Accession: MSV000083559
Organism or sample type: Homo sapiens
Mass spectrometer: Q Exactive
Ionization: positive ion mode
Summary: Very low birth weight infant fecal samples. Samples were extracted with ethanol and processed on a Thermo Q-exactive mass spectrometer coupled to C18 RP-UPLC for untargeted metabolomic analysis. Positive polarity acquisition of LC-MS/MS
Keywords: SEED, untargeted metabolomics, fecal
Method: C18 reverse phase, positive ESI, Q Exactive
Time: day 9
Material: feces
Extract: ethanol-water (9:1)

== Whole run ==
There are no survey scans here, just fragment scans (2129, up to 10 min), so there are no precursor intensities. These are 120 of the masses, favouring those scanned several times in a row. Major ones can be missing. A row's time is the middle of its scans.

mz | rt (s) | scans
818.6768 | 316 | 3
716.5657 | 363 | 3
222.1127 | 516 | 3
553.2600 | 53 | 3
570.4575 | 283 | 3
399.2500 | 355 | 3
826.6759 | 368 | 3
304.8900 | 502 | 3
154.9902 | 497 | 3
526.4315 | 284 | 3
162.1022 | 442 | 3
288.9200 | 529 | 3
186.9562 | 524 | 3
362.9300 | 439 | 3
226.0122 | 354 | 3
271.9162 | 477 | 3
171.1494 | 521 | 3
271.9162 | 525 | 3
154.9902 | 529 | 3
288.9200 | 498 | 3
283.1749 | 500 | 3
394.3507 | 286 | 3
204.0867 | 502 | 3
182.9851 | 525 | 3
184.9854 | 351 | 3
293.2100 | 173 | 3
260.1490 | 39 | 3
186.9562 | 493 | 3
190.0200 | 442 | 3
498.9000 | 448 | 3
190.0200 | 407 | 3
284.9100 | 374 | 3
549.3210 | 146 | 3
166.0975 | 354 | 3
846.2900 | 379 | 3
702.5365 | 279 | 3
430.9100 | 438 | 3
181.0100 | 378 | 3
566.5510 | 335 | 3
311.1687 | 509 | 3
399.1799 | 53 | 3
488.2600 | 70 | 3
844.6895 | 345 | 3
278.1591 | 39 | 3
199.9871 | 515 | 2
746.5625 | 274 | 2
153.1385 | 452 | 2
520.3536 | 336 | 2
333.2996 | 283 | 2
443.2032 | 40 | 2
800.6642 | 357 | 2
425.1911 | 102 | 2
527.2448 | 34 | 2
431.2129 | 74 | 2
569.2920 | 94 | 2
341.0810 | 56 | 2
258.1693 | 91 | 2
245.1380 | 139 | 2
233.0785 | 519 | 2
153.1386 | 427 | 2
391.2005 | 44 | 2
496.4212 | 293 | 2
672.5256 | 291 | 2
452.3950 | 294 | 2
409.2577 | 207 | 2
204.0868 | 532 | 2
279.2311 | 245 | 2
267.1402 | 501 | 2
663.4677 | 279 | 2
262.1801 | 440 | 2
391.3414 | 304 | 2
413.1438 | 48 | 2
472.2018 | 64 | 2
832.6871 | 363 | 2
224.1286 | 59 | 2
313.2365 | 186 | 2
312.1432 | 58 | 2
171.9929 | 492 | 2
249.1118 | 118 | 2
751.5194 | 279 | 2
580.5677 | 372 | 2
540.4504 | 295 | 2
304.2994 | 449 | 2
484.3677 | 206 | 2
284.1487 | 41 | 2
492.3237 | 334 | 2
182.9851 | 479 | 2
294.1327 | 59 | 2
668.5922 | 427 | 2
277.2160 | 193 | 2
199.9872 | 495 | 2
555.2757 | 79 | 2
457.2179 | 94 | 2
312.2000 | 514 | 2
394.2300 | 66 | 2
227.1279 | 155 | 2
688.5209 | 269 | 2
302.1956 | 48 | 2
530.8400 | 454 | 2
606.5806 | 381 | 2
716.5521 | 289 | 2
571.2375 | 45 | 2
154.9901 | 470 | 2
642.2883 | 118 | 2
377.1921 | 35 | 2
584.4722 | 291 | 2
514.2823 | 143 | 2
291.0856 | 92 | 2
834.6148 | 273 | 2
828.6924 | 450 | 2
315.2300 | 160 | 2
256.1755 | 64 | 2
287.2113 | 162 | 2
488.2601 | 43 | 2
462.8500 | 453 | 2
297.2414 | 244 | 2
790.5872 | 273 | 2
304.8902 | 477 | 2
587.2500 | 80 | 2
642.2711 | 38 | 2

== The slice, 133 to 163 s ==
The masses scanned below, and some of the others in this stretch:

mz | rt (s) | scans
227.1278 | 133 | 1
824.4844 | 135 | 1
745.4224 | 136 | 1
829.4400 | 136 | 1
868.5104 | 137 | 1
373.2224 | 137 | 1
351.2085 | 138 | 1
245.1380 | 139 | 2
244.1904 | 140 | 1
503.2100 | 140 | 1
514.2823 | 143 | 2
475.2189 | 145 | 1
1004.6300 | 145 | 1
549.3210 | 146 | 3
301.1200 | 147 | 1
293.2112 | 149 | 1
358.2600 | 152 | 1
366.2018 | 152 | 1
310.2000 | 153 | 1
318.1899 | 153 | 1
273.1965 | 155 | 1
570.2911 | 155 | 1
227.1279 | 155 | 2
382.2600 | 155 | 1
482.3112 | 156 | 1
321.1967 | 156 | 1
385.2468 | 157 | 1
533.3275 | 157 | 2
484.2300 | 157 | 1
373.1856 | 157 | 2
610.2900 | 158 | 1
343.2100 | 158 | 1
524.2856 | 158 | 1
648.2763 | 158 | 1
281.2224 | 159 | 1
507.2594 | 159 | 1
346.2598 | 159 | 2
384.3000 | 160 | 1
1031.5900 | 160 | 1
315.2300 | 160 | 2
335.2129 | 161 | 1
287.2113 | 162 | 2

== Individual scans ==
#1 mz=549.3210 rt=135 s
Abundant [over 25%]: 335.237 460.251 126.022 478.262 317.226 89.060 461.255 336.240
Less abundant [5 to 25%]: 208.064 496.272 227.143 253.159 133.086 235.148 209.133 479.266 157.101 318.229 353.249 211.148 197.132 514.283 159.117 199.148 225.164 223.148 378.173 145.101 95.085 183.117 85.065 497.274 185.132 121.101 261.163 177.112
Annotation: Best ion formula, uncertain: C26H49N2O8S+. This ion alone may not settle the call.
Fragment ions:
85.065 C5H9O+
89.060 C4H9O2+
95.085 C7H11+
121.101 C9H13+
126.022 C2H8NO3S+
133.086 C6H13O3+
145.101 C11H13+
157.101 C12H13+
159.117 C12H15+
177.112 C8H17O4+
183.117 C14H15+
185.132 C14H17+
197.132 C15H17+
199.148 C15H19+
208.064 C7H14NO4S+
211.148 C16H19+
225.164 C17H21+
227.143 C16H19O+
317.226 C16H33N2O2S+
460.251 C26H38NO4S+
478.262 C26H40NO5S+
496.272 C26H42NO6S+
514.283 C26H44NO7S+

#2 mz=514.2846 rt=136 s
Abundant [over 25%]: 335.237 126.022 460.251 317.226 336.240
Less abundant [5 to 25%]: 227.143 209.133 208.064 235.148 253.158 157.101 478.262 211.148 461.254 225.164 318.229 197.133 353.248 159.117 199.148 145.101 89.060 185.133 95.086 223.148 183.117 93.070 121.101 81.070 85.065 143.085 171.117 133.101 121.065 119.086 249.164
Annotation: Tentatively 7-oxo-taurodeoxycholate, CC(CCC(=O)NCCS(=O)(=O)O)C1CCC2C3C(=O)CC4CC(O)CCC4(C)C3CC(O)C12C (C26H43NO7S, [M+H]+). Class: Steroids and steroid derivatives.
Fragment ions:
81.070 C6H9+
85.065 C5H9O+
93.070 C7H9+
95.086 C7H11+
119.086 C9H11+
121.065 C8H9O+
121.101 C9H13+
126.022 C2H8NO3S+
133.101 C10H13+
143.085 C11H11+
145.101 C11H13+
157.101 C12H13+
159.117 C12H15+
171.117 C13H15+
183.117 C14H15+
185.133 C14H17+
197.133 C15H17+
199.148 C15H19+
208.064 C7H14NO4S+
209.133 C16H17+
211.148 C16H19+
223.148 C17H19+
225.164 C17H21+
227.143 C16H19O+
235.148 C18H19+
249.164 C19H21+
253.158 C18H21O+
317.226 C24H29+
335.237 C24H31O+
353.248 C24H33O2+
460.251 C26H38NO4S+
478.262 C26H40NO5S+
Ranked candidates for C26H43NO7S [M+H]+:
7-oxo-taurodeoxycholate, CC(CCC(=O)NCCS(=O)(=O)O)C1CCC2C3C(=O)CC4CC(O)CCC4(C)C3CC(O)C12C (53%)
other (47%)

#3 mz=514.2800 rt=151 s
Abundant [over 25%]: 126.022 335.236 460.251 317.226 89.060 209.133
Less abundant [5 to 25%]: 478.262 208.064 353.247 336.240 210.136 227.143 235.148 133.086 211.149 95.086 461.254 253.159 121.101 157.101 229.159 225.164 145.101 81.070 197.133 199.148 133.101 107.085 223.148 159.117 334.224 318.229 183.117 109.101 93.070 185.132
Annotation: Tentatively 7-oxo-taurodeoxycholate, CC(CCC(=O)NCCS(=O)(=O)O)C1CCC2C3C(=O)CC4CC(O)CCC4(C)C3CC(O)C12C (C26H43NO7S, [M+H]+). Class: Steroids and steroid derivatives.
Fragment ions:
81.070 C6H9+
93.070 C7H9+
95.086 C7H11+
107.085 C8H11+
109.101 C8H13+
121.101 C9H13+
126.022 C2H8NO3S+
133.101 C10H13+
145.101 C11H13+
157.101 C12H13+
159.117 C12H15+
183.117 C14H15+
185.132 C14H17+
197.133 C15H17+
199.148 C15H19+
208.064 C7H14NO4S+
209.133 C16H17+
211.149 C16H19+
223.148 C17H19+
225.164 C17H21+
227.143 C16H19O+
229.159 C16H21O+
235.148 C18H19+
253.159 C18H21O+
317.226 C24H29+
334.224 C16H32NO6+
335.236 C24H31O+
353.247 C24H33O2+
460.251 C26H38NO4S+
478.262 C26H40NO5S+
Ranked candidates for C26H43NO7S [M+H]+:
7-oxo-taurodeoxycholate, CC(CCC(=O)NCCS(=O)(=O)O)C1CCC2C3C(=O)CC4CC(O)CCC4(C)C3CC(O)C12C (52%)
other (48%)

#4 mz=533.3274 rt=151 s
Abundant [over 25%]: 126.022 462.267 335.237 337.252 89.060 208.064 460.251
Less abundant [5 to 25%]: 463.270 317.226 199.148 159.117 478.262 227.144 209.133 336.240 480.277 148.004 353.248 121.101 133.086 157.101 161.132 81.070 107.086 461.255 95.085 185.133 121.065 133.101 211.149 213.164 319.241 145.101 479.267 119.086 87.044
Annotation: Ion C26H49N2O7S+, likely [M+NH4]+ of C26H45NO7S; structure open. Class: Steroids and steroid derivatives.
Fragment ions:
81.070 C6H9+
87.044 C4H7O2+
95.085 C7H11+
107.086 C8H11+
119.086 C9H11+
121.065 C8H9O+
121.101 C9H13+
126.022 C2H8NO3S+
133.101 C10H13+
145.101 C11H13+
157.101 C12H13+
159.117 C12H15+
161.132 C12H17+
185.133 C14H17+
199.148 C15H19+
208.064 C7H14NO4S+
211.149 C16H19+
213.164 C16H21+
227.144 C16H19O+
317.226 C16H33N2O2S+
460.251 C23H40O7S+•
462.267 C26H40NO4S+
480.277 C26H42NO5S+
Ranked candidates for C26H45NO7S [M+NH4]+:
CC(CCC(=O)NCCS(=O)(=O)O)C1CCC2C3(O)CCC4CC(O)CCC4(C)C3CC(O)C12C (7%)
Taurocholic acid, CC(CCC(=O)NCCS(=O)(=O)O)C1CCC2C3C(O)CC4CC(O)CCC4(C)C3CC(O)C12C (4%)
taurohyocholic acid, CC(CCC(=O)NCCS(=O)(=O)O)C1CCC2C3C(O)C(O)C4CC(O)CCC4(C)C3CCC12C (4%)
other (85%)

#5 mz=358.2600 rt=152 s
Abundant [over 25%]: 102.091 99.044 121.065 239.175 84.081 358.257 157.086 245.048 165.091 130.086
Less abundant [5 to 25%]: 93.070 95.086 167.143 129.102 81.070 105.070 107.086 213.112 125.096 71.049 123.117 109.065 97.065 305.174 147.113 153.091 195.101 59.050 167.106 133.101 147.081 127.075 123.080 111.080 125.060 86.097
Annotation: Best ion formula, uncertain: C19H36NO5+. A better scan would help confirm this.
Fragment ions:
59.050 C3H7O+
71.049 C4H7O+
81.070 C6H9+
84.081 C5H10N+
86.097 C5H12N+
93.070 C7H9+
95.086 C7H11+
97.065 C6H9O+
99.044 C5H7O2+
102.091 C5H12NO+
105.070 C8H9+
107.086 C8H11+
109.065 C7H9O+
111.080 C7H11O+
121.065 C8H9O+
123.080 C8H11O+
123.117 C9H15+
125.060 C7H9O2+
125.096 C8H13O+
127.075 C7H11O2+
130.086 C6H12NO2+
133.101 C10H13+
147.081 C10H11O+
153.091 C9H13O2+
157.086 C8H13O3+
165.091 C10H13O2+
167.106 C10H15O2+
167.143 C11H19O+
195.101 C11H15O3+
213.112 C11H17O4+
358.257 C19H36NO5+ precursor

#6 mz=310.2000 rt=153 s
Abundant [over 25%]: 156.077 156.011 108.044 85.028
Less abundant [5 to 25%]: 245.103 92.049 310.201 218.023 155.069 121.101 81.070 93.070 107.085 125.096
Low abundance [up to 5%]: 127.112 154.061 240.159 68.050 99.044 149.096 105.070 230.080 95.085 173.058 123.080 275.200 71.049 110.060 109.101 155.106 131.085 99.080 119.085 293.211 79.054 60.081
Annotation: Ion formula C17H28NO4+; adduct and structure open. A better scan would help confirm this.

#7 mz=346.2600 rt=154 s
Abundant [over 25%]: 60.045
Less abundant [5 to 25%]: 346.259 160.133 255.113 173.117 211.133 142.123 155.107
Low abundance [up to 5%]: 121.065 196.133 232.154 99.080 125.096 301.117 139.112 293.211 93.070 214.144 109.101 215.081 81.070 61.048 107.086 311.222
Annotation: Best ion formula, uncertain: C18H36NO5+. A better scan would help confirm this.
Fragment ions:
99.080 C6H11O+
121.065 C8H9O+
125.096 C8H13O+
155.107 C9H15O2+
160.133 C8H18NO2+
173.117 C9H17O3+
232.154 C11H22NO4+
346.259 C18H36NO5+ precursor

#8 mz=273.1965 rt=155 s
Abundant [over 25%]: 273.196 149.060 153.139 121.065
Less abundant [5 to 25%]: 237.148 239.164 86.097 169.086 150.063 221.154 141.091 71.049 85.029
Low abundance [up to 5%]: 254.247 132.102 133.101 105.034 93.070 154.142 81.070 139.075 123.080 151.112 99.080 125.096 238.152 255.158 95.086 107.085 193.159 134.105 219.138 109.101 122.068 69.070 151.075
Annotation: Low-mass fragments fit 153.139 C9H17N2+, 133.101 C10H13+, 109.101 C8H13+, 107.085 C8H11+, 95.086 C7H11+, 93.070 C7H9+, 86.097 C5H12N+, 81.070 C6H9+, 71.049 C4H7O+. Often a marker: 86.097 (leucine or isoleucine immonium); isomers are possible.

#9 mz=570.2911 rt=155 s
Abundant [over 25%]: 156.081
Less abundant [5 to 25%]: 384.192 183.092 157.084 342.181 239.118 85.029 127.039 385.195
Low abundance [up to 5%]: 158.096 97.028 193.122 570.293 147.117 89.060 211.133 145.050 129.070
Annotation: Best ion formula, uncertain: C29H40N5O7+. Class: Carboxylic acids and derivatives.
Fragment ions:
85.029 C4H5O2+
97.028 C5H5O2+
127.039 C6H7O3+
156.081 C11H10N+
158.096 C11H12N+
183.092 C12H11N2+
239.118 C15H15N2O+
342.181 C19H24N3O3+
384.192 C21H26N3O4+
570.293 C29H40N5O7+ precursor

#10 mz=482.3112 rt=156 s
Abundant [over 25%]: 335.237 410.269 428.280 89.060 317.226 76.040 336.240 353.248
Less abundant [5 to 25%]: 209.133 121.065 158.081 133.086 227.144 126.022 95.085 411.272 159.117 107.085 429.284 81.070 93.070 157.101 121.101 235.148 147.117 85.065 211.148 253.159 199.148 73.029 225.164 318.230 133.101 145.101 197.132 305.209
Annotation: Ion C26H44NO7+, likely [M+H]+ of C26H43NO7; structure open. Class: Steroids and steroid derivatives.
Fragment ions:
73.029 C3H5O2+
76.040 C2H6NO2+
81.070 C6H9+
85.065 C5H9O+
93.070 C7H9+
95.085 C7H11+
107.085 C8H11+
121.065 C8H9O+
121.101 C9H13+
133.101 C10H13+
145.101 C11H13+
147.117 C11H15+
157.101 C12H13+
158.081 C7H12NO3+
159.117 C12H15+
197.132 C15H17+
199.148 C15H19+
209.133 C16H17+
211.148 C16H19+
225.164 C17H21+
227.144 C16H19O+
235.148 C18H19+
253.159 C18H21O+
305.209 C19H29O3+
317.226 C24H29+
335.237 C24H31O+
353.248 C24H33O2+
410.269 C26H36NO3+
428.280 C26H38NO4+

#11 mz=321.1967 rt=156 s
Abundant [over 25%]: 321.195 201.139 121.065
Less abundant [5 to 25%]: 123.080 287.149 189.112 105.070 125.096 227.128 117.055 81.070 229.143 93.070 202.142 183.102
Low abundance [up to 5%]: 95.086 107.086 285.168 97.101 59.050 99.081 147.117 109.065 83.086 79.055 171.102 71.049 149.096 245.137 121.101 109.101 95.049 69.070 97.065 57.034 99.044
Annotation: Candidate ion formulas, none certain: C21H25N2O+ 0.10. Low-mass fragments fit 147.117 C11H15+, 121.101 C9H13+, 117.055 C5H9O3+, 109.101 C8H13+, 107.086 C8H11+, 105.070 C8H9+, 97.101 C7H13+, 95.086 C7H11+, 93.070 C7H9+, 83.086 C6H11+, 81.070 C6H9+, 79.055 C6H7+, 71.049 C4H7O+, 69.070 C5H9+, 59.050 C3H7O+, 57.034 C3H5O+.

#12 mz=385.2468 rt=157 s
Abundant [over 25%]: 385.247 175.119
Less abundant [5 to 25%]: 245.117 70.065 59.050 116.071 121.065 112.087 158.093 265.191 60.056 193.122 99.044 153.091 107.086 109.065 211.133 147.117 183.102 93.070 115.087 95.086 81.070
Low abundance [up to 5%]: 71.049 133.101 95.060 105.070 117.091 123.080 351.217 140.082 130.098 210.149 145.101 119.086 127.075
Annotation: Candidate ion formulas, none certain: C23H33N2O3+ 0.12. Low-mass fragments fit 147.117 C11H15+, 145.101 C11H13+, 133.101 C10H13+, 119.086 C9H11+, 116.071 C5H10NO2+, 115.087 C5H11N2O+, 107.086 C8H11+, 105.070 C8H9+, 95.086 C7H11+, 95.060 C5H7N2+, 93.070 C7H9+, 81.070 C6H9+, 71.049 C4H7O+, 70.065 C4H8N+, 59.050 C3H7O+. Often a marker: 70.065 (proline immonium); isomers are possible.

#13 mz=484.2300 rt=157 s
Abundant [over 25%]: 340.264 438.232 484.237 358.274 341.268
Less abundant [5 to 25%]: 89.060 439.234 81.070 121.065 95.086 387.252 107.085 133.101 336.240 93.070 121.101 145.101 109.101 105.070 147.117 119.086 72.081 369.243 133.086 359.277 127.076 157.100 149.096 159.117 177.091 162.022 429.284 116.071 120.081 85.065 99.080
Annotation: Low-mass fragments fit 159.117 C12H15+, 157.100 C12H13+, 149.096 C10H13O+, 147.117 C11H15+, 145.101 C11H13+, 133.101 C10H13+, 127.076 C7H11O2+, 121.101 C9H13+, 120.081 C8H10N+, 119.086 C9H11+, 116.071 C5H10NO2+, 109.101 C8H13+, 107.085 C8H11+, 105.070 C8H9+, 95.086 C7H11+, 93.070 C7H9+, 89.060 C4H9O2+, 85.065 C5H9O+, 81.070 C6H9+, 72.081 C4H10N+. Often a marker: 89.060 (polyethylene glycol unit); isomers are possible.

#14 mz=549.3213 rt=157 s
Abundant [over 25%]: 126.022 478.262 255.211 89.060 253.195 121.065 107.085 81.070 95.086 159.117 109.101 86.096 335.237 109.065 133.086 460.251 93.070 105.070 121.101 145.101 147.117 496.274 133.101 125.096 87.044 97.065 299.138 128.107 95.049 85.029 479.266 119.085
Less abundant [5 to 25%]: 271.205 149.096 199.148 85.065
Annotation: Best ion formula, uncertain: C26H49N2O8S+. A better scan would help confirm this.
Fragment ions:
81.070 C6H9+
85.029 C4H5O2+
85.065 C5H9O+
86.096 C5H12N+
87.044 C4H7O2+
89.060 C4H9O2+
93.070 C7H9+
95.049 C6H7O+
95.086 C7H11+
97.065 C6H9O+
105.070 C8H9+
107.085 C8H11+
109.065 C7H9O+
109.101 C8H13+
119.085 C9H11+
121.065 C8H9O+
121.101 C9H13+
125.096 C8H13O+
126.022 C2H8NO3S+
128.107 C7H14NO+
133.086 C6H13O3+
133.101 C10H13+
145.101 C11H13+
147.117 C11H15+
149.096 C10H13O+
159.117 C12H15+
199.148 C15H19+
253.195 C19H25+
255.211 C19H27+
271.205 C19H27O+
299.138 C17H19N2O3+
460.251 C26H38NO4S+
478.262 C26H40NO5S+
496.274 C26H42NO6S+

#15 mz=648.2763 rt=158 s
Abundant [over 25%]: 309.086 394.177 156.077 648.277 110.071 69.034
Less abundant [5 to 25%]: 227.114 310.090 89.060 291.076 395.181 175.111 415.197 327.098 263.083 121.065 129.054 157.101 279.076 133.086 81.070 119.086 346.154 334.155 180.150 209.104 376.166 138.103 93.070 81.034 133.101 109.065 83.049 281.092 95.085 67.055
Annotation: Low-mass fragments fit 157.101 C12H13+, 133.101 C10H13+, 133.086 C6H13O3+, 119.086 C9H11+, 95.085 C7H11+, 93.070 C7H9+, 89.060 C4H9O2+, 81.070 C6H9+, 81.034 C5H5O+, 69.034 C4H5O+, 67.055 C5H7+. Often a marker: 89.060 (polyethylene glycol unit); isomers are possible.

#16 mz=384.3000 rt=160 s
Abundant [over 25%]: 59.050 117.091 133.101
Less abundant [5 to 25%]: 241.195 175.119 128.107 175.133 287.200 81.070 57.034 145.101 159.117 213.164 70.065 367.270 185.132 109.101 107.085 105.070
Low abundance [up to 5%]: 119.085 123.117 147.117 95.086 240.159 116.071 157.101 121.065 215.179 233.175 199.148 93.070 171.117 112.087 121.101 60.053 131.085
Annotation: Low-mass fragments fit 159.117 C12H15+, 145.101 C11H13+, 133.101 C10H13+, 109.101 C8H13+, 107.085 C8H11+, 105.070 C8H9+, 81.070 C6H9+, 70.065 C4H8N+, 59.050 C3H7O+, 57.034 C3H5O+.

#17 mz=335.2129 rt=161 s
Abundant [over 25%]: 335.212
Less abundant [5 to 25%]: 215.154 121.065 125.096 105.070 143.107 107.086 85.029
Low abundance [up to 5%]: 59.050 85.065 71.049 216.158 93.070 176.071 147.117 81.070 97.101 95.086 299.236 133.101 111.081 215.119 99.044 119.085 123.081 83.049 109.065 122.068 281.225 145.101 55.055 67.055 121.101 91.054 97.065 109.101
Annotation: Low-mass fragments fit 147.117 C11H15+, 145.101 C11H13+, 133.101 C10H13+, 121.101 C9H13+, 119.085 C9H11+, 109.101 C8H13+, 107.086 C8H11+, 105.070 C8H9+, 97.101 C7H13+, 95.086 C7H11+, 93.070 C7H9+, 91.054 C7H7+, 85.029 C4H5O2+, 81.070 C6H9+, 71.049 C4H7O+, 67.055 C5H7+, 59.050 C3H7O+, 55.055 C4H7+.

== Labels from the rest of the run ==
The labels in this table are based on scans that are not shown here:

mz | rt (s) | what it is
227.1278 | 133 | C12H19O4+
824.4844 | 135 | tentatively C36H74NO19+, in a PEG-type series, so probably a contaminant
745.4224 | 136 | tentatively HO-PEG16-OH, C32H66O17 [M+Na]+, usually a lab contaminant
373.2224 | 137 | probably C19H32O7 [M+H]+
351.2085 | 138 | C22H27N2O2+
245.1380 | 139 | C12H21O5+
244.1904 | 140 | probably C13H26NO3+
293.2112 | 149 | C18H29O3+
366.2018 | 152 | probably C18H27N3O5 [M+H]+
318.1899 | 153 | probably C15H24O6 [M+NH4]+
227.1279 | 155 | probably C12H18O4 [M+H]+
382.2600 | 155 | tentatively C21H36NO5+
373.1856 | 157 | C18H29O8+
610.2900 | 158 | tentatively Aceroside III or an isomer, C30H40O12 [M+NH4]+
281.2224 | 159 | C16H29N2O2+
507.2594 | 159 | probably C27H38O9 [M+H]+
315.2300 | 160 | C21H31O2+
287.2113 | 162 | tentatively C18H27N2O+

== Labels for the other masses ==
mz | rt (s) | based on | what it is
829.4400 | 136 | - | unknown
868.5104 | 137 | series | probably an ethoxylated polymer, one of a series with steps of C2H4O
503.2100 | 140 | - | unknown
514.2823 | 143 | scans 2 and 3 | tentatively 7-oxo-taurodeoxycholate, C26H43NO7S [M+H]+
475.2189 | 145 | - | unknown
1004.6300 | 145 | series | probably an ethoxylated polymer, one of a series with steps of C2H4O
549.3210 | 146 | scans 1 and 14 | tentatively C26H49N2O8S+
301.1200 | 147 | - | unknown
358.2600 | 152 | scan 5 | tentatively C19H36NO5+
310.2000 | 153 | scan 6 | probably C17H28NO4+
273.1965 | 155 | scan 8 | unknown
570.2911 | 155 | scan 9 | tentatively C29H40N5O7+
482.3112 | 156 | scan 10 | probably C26H43NO7 [M+H]+
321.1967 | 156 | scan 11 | unknown
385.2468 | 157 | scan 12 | unknown
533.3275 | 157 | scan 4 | probably C26H45NO7S [M+NH4]+
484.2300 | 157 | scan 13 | unknown
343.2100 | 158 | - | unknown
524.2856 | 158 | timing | probably [M+NH4]+ of the molecule that gives 507.2594 (C27H38O9)
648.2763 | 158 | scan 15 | unknown
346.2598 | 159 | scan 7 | tentatively C18H36NO5+
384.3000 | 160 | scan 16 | unknown
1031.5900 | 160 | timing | probably [2M+H]+ of the molecule that gives 533.3275 (C26H45NO7S)
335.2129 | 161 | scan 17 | unknown

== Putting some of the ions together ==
- At 157 s, 2 masses probably come from one molecule, C26H45NO7S: 533.3275 [M+NH4]+ and 1031.5900 [2M+H]+.
- At 159 s, 2 masses probably come from one molecule, C27H38O9: 507.2594 [M+H]+ and 524.2856 [M+NH4]+.